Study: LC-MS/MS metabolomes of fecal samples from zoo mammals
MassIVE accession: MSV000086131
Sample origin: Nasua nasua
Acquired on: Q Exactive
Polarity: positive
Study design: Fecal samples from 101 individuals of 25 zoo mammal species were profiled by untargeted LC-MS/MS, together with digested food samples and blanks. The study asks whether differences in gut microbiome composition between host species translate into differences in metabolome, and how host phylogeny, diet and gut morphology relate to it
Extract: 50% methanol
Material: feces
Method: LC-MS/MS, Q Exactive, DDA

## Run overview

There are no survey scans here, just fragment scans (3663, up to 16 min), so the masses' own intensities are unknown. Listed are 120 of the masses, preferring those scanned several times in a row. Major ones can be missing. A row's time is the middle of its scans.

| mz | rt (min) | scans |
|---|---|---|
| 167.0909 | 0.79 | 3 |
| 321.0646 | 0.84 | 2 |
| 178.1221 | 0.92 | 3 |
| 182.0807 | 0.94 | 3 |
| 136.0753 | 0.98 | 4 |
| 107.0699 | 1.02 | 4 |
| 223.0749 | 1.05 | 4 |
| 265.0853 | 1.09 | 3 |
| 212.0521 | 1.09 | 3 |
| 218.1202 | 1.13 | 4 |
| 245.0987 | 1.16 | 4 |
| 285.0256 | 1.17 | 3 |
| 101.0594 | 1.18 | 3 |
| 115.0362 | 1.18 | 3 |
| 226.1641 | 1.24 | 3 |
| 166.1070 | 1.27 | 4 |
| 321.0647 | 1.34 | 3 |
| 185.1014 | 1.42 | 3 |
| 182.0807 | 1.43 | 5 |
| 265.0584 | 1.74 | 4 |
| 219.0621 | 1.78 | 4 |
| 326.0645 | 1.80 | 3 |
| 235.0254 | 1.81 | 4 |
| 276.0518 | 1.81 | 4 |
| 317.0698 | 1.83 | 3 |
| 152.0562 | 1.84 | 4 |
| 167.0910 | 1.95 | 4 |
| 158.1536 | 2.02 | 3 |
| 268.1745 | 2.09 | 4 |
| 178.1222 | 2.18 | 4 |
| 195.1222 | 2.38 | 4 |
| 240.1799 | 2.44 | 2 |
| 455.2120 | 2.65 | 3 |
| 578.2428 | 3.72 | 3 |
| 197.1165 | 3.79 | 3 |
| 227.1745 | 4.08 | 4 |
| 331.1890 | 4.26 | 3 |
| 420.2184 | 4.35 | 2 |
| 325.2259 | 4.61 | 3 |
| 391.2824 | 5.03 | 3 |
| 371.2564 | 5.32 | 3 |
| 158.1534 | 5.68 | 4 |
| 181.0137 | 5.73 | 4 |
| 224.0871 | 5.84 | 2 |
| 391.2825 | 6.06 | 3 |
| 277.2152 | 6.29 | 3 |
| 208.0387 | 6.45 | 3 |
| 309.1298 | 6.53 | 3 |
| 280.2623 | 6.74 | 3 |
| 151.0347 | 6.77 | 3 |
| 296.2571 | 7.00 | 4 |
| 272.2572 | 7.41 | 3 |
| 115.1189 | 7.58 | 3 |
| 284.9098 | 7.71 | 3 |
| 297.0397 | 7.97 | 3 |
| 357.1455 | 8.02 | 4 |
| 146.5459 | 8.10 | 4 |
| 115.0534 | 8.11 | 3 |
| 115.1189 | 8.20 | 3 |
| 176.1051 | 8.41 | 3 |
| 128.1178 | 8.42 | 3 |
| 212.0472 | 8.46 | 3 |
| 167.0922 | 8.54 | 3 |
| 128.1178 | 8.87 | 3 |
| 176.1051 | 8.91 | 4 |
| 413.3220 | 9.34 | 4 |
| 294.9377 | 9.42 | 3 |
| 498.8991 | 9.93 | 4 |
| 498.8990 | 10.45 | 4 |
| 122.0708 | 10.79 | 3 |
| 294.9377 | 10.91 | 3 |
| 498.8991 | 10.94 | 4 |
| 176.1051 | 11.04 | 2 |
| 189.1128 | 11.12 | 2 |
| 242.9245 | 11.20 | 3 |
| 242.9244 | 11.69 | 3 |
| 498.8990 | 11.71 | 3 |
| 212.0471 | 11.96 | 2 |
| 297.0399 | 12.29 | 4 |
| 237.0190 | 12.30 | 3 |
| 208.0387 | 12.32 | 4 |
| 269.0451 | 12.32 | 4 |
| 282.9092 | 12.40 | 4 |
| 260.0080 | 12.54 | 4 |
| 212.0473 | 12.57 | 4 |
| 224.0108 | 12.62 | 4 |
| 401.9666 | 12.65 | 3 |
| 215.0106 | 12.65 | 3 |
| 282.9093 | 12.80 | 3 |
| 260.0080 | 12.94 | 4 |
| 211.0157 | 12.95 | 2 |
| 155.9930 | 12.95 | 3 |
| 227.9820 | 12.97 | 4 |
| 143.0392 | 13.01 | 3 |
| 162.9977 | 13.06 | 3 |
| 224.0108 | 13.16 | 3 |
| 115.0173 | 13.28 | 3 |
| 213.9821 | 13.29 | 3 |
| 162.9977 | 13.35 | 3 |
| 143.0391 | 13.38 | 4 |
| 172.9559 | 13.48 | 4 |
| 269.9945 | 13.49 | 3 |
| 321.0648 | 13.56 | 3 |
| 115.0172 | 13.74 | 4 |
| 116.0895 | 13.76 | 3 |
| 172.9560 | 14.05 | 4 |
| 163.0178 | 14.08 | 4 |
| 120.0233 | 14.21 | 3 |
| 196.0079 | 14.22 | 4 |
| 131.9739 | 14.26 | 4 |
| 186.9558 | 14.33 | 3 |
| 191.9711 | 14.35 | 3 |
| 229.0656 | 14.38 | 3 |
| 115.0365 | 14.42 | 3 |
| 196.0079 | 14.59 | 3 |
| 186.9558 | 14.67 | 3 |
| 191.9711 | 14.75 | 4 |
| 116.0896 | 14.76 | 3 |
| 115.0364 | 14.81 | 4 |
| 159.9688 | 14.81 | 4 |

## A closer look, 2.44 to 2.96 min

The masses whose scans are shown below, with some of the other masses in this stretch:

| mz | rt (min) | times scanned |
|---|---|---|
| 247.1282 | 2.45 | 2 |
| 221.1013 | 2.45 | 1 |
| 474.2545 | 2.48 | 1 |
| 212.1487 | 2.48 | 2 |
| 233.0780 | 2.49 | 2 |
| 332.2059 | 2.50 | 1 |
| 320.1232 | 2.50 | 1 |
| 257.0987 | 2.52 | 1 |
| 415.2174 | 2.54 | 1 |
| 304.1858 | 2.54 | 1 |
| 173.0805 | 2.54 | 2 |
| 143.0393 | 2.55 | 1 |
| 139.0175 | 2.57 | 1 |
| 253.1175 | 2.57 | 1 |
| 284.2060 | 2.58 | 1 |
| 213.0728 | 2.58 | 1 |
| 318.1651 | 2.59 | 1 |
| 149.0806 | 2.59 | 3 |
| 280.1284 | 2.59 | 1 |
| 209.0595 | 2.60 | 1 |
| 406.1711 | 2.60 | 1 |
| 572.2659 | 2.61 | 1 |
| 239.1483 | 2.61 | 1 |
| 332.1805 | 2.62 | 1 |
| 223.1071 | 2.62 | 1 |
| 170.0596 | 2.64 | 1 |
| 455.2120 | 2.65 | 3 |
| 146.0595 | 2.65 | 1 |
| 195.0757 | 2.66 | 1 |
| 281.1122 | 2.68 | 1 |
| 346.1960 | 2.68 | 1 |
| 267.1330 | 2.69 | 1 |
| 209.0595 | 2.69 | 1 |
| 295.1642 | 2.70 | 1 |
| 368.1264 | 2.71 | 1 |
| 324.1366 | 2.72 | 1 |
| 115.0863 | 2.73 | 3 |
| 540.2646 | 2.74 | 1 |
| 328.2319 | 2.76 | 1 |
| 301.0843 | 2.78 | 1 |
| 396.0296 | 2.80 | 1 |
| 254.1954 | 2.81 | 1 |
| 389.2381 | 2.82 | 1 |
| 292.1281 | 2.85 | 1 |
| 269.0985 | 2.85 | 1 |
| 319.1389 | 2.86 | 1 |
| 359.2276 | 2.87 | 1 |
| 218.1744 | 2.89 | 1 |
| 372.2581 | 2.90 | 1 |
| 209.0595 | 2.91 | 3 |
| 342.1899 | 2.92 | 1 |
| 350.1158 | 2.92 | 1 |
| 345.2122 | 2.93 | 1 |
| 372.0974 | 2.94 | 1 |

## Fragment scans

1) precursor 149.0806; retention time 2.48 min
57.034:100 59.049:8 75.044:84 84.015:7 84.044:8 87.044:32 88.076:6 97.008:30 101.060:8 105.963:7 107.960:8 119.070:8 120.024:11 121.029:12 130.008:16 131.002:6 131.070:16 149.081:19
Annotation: Ion formula C6H13O4+; adduct and structure open.

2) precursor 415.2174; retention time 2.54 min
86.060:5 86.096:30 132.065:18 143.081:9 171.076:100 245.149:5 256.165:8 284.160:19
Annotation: Likely formula C18H30N4O7 ([M+H]+, ion C18H31N4O7+).
Possible structures for C18H30N4O7 [M+H]+ (probability):
  CC(C)CC(NC(=O)CNC(=O)C1CC(O)CN1)C(=O)N1CC(O)CC1C(=O)O (in silico) 7%
  CC(=O)NC(C)C(=O)NCC(=O)NC(CC(C)C)C(=O)N1CC(O)CC1C(=O)O (in silico) 3%
  other 90%

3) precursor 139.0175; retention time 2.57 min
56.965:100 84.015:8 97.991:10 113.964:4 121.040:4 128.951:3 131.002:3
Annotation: Reads as calcium adduct ion (CaC4H7N2O+).

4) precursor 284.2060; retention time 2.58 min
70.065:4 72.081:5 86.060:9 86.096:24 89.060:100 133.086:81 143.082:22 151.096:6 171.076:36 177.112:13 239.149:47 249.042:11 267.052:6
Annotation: Ion formula C12H30NO6+; adduct and structure open.

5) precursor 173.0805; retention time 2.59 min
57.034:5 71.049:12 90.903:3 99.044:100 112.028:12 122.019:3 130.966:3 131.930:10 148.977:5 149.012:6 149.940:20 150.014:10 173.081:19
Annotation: Ion formula probably C8H13O4+. This spectrum alone may not be enough to confirm it.
Possible structures for C8H14O5 [M+H-H2O]+ (probability):
  2,3-dihydroxypropyl 5-oxopentanoate, O=CCCCC(=O)OCC(O)CO 14%
  other 86%

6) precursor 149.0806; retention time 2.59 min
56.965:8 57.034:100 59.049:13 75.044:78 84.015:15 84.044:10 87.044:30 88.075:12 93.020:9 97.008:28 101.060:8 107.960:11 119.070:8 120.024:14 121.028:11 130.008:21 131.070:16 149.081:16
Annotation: Ion formula C6H13O4+; adduct and structure open.

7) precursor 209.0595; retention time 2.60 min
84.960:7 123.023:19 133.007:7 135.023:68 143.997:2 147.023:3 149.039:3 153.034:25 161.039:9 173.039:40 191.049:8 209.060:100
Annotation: Tentative formulas, best first: C14H9O2+ 0.79. Precursor loses H2O to 191.049, 2 H2O to 173.039.

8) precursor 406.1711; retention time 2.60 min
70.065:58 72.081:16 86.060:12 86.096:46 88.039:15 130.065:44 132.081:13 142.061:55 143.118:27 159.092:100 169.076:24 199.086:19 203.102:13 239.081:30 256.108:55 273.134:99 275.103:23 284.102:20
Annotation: Ion formula probably C18H24N5O6+.
Possible structures for C18H23N5O6 [M+H]+ (probability):
  NC(=O)CC(N)C(=O)NC(Cc1c[nH]c2ccccc12)C(=O)NC(CO)C(=O)O 15%
  NC(=O)CC(NC(=O)C(CO)NC(=O)C(N)Cc1c[nH]c2ccccc12)C(=O)O 7%
  NC(=O)CC(NC(=O)C(N)Cc1c[nH]c2ccccc12)C(=O)NC(CO)C(=O)O 6%
  NC(CO)C(=O)NC(Cc1c[nH]c2ccccc12)C(=O)NCC(=O)NCC(=O)O 6%
  other 66%

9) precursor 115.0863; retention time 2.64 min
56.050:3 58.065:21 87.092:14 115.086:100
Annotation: [M+H]+ of C5H10N2O; best candidate, uncertain: 1,3-Dimethyl-2-imidazolidinone, CN1CCN(C)C1=O.
Possible structures for C5H10N2O [M+H]+ (probability):
  1,3-Dimethyl-2-imidazolidinone, CN1CCN(C)C1=O 68%
  1-methylpiperazin-2-one, CN1CCNCC1=O 7%
  other 25%

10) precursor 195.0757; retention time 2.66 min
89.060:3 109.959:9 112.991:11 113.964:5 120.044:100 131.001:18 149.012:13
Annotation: Likely formula C9H10N2O3 ([M+H]+, ion C9H11N2O3+).

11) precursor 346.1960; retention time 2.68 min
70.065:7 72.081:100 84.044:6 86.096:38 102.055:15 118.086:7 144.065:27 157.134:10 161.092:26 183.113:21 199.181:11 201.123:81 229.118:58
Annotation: Likely formula C15H27N3O6 ([M+H]+, ion C15H28N3O6+).
Possible structures for C15H27N3O6 [M+H]+ (probability):
  Val-Glu-Val, CC(C)C(N)C(=O)NC(CCC(=O)O)C(=O)NC(C(=O)O)C(C)C 28%
  Glu-Val-Val, CC(C)C(NC(=O)C(NC(=O)C(N)CCC(=O)O)C(C)C)C(=O)O 10%
  other 62%

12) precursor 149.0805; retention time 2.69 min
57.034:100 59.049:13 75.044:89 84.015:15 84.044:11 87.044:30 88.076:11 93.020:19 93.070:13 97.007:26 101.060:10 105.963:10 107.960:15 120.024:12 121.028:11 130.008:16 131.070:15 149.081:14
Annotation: Ion formula C6H13O4+; adduct and structure open.

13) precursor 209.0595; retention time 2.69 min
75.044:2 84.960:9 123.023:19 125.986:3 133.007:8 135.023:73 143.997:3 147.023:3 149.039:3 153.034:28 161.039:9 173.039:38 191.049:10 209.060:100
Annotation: Tentative formulas, best first: C14H9O2+ 0.84. Precursor loses H2O to 191.049, 2 H2O to 173.039.

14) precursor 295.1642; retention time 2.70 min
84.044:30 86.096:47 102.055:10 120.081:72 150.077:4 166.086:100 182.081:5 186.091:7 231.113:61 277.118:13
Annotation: Likely formula C15H22N2O4 ([M+H]+, ion C15H23N2O4+).

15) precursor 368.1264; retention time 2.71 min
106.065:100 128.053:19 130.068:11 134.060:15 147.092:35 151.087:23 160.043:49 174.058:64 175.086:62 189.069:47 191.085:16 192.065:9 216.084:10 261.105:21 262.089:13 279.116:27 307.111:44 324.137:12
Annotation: [M+H]+ of C16H21N3O5S; a weak lead is CC1(C)SC(C(NC(=O)C(N)c2ccccc2)C(=O)O)NC1C(=O)O or something close to it.

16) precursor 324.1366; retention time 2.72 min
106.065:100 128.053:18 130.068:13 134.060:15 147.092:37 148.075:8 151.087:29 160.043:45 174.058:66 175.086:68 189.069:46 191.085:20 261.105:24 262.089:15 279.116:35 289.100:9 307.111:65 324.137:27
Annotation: [M+H]+ of C15H21N3O3S, probably CC1(C)SC(CNC(=O)C(N)c2ccccc2)NC1C(=O)O.
Possible structures for C15H21N3O3S [M+H]+ (probability):
  CC1(C)SC(CNC(=O)C(N)c2ccccc2)NC1C(=O)O 71%
  other 29%

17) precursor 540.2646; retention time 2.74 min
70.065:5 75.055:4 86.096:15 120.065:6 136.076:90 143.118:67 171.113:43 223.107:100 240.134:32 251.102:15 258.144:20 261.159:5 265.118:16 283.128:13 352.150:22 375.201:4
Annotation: Ion formula probably C24H38N5O9+. This scan alone may not settle the call.
Possible structures for C24H37N5O9 [M+H]+ (probability):
  CC(C)CC(NC(=O)C(CO)NC(=O)CNC(=O)C(NC(=O)C(N)Cc1ccc(O)cc1)C(C)O)C(=O)O (in silico) 11%
  other 89%

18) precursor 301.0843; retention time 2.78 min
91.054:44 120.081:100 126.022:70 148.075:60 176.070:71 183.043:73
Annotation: Likely formula C12H16N2O5S ([M+H]+, ion C12H17N2O5S+).
Possible structures for C12H16N2O5S [M+H]+ (probability):
  O=C(CNC(=O)Cc1ccccc1)NCCS(=O)(=O)O (in silico) 21%
  other 79%

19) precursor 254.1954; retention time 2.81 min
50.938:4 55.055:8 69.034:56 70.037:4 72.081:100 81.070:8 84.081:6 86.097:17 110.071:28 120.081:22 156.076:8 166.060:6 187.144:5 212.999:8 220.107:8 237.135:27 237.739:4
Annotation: By mass alone: 86.097 C5H12N+, 84.081 C5H10N+, 81.070 C6H9+, 72.081 C4H10N+, 55.055 C4H7+. Commonly read as 86.097 (leucine or isoleucine immonium), though other structures fit.

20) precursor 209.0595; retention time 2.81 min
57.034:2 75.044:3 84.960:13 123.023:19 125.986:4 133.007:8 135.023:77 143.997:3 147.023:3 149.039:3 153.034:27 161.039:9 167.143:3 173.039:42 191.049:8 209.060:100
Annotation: Tentative formulas, best first: C14H9O2+ 0.82. Precursor loses H2O to 191.049, 2 H2O to 173.039.

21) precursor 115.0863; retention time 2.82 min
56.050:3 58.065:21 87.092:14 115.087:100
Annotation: [M+H]+ of C5H10N2O; best candidate, uncertain: 1,3-Dimethyl-2-imidazolidinone, CN1CCN(C)C1=O.
Possible structures for C5H10N2O [M+H]+ (probability):
  1,3-Dimethyl-2-imidazolidinone, CN1CCN(C)C1=O 68%
  1-methylpiperazin-2-one, CN1CCNCC1=O 7%
  other 25%

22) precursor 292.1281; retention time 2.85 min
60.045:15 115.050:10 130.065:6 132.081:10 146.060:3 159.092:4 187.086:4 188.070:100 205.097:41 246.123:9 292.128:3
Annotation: [M+H]+ of C14H17N3O4; probably NC(CO)C(=O)NC(Cc1c[nH]c2ccccc12)C(=O)O or a near isomer. Class: Carboxylic acids and derivatives.

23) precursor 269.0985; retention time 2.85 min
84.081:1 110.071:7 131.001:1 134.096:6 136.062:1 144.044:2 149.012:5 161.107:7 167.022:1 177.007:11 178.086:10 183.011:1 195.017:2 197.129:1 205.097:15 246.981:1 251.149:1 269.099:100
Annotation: Ion formula probably C11H18NaO6+. Another ion of the same compound would help confirm this.

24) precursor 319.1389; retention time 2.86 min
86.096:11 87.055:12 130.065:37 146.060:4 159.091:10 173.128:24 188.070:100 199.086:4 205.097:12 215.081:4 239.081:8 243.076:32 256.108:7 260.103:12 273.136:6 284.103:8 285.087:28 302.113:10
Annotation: [M+H]+ of C15H18N4O4; probably Asn-Trp, NC(=O)CC(N)C(=O)NC(Cc1c[nH]c2ccccc12)C(=O)O or a near isomer.

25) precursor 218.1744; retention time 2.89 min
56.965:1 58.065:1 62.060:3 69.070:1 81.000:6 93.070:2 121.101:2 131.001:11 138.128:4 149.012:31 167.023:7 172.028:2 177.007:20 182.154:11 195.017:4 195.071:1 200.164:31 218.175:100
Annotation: [M+H]+ of C11H23NO3; best candidate, uncertain: 9-(2-hydroxyethylamino)nonanoic acid, O=C(O)CCCCCCCCNCCO.

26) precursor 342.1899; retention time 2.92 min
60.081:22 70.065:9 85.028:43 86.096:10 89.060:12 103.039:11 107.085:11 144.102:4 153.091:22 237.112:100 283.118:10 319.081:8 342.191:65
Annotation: acylcarnitine; CAR 10:3;O2; C17H27NO6; [M+H]+. Only the carbons, unsaturation and extra oxygens of the chain are known.

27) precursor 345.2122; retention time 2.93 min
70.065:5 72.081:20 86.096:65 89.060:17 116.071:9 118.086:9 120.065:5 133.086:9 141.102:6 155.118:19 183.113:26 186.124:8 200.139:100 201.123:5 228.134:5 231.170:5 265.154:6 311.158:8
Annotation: [M+H]+ of C15H28N4O5; a weak lead is Asn-Ile-Val, CCC(C)C(NC(=O)C(N)CC(N)=O)C(=O)NC(C(=O)O)C(C)C or something close to it.
Possible structures for C15H28N4O5 [M+H]+ (probability):
  Asn-Ile-Val, CCC(C)C(NC(=O)C(N)CC(N)=O)C(=O)NC(C(=O)O)C(C)C 29%
  Asn-Leu-Val, CC(C)CC(NC(=O)C(N)CC(N)=O)C(=O)NC(C(=O)O)C(C)C 7%
  other 64%

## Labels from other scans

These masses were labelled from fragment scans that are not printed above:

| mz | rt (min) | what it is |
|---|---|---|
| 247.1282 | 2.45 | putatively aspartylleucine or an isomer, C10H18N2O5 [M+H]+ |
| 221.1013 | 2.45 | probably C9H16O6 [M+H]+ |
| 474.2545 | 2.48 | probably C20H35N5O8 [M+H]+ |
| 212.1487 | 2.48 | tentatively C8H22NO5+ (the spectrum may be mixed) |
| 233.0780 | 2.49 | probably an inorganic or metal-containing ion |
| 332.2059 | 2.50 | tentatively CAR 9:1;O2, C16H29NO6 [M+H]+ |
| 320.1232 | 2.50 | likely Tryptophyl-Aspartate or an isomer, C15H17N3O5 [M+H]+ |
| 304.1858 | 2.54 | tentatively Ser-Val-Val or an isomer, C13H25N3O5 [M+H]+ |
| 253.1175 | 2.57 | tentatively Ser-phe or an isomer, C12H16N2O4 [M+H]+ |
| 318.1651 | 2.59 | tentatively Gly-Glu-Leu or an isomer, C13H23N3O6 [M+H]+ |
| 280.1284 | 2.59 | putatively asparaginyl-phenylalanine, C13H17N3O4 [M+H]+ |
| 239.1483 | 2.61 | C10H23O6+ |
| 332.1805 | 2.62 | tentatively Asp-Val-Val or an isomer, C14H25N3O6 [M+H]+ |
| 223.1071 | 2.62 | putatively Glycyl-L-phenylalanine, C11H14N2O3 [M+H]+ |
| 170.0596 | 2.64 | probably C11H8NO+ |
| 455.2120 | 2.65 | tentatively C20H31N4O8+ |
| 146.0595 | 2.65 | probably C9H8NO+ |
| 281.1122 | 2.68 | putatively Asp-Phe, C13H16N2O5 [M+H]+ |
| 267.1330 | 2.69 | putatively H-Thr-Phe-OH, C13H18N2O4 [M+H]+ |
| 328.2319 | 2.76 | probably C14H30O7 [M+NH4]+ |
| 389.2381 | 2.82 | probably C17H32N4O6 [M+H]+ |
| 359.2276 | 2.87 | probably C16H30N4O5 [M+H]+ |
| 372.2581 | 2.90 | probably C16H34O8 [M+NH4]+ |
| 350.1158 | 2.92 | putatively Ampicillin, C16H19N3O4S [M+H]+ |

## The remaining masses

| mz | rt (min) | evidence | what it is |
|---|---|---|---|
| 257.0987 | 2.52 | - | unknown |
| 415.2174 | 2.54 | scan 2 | probably C18H30N4O7 [M+H]+ |
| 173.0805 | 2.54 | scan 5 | tentatively C8H13O4+ |
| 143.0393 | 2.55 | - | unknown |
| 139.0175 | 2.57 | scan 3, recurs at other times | probably a calcium adduct ion (perhaps background, or a peak's tail) |
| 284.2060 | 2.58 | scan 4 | C12H30NO6+ |
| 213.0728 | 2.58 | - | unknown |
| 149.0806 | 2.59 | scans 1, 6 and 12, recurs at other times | C6H13O4+ (perhaps background, or a peak's tail) |
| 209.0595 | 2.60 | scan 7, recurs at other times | unknown (perhaps background, or a peak's tail) |
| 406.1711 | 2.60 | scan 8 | tentatively C18H24N5O6+ |
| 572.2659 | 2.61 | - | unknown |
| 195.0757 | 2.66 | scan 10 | probably C9H10N2O3 [M+H]+ |
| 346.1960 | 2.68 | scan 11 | probably C15H27N3O6 [M+H]+ |
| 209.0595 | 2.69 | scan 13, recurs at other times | unknown (perhaps background, or a peak's tail) |
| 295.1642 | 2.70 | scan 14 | probably C15H22N2O4 [M+H]+ |
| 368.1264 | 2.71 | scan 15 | tentatively CC1(C)SC(C(NC(=O)C(N)c2ccccc2)C(=O)O)NC1C(=O)O or an isomer, C16H21N3O5S [M+H]+ |
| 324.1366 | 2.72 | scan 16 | likely CC1(C)SC(CNC(=O)C(N)c2ccccc2)NC1C(=O)O, C15H21N3O3S [M+H]+ |
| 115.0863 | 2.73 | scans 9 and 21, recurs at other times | tentatively 1,3-Dimethyl-2-imidazolidinone, C5H10N2O [M+H]+ (perhaps background, or a peak's tail) |
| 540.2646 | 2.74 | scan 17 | tentatively C24H38N5O9+ |
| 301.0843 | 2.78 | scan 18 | probably C12H16N2O5S [M+H]+ |
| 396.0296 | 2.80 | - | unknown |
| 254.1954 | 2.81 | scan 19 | unknown |
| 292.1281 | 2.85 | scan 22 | likely NC(CO)C(=O)NC(Cc1c[nH]c2ccccc12)C(=O)O or an isomer, C14H17N3O4 [M+H]+ |
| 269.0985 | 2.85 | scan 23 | tentatively C11H18NaO6+ |
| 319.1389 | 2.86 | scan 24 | likely Asn-Trp or an isomer, C15H18N4O4 [M+H]+ |
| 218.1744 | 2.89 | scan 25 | tentatively 9-(2-hydroxyethylamino)nonanoic acid, C11H23NO3 [M+H]+ |
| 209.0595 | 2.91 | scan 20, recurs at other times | unknown (perhaps background, or a peak's tail) |
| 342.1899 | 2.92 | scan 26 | CAR 10:3;O2, C17H27NO6 [M+H]+ |
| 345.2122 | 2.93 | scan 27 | tentatively Asn-Ile-Val or an isomer, C15H28N4O5 [M+H]+ |
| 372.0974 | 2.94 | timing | probably [M+Na]+ of the molecule that gives 350.1158 (putatively Ampicillin) |

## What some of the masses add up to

- At 2.92 min, 2 masses probably come from one molecule, putatively Ampicillin (C16H19N3O4S): 350.1158 [M+H]+ and 372.0974 [M+Na]+.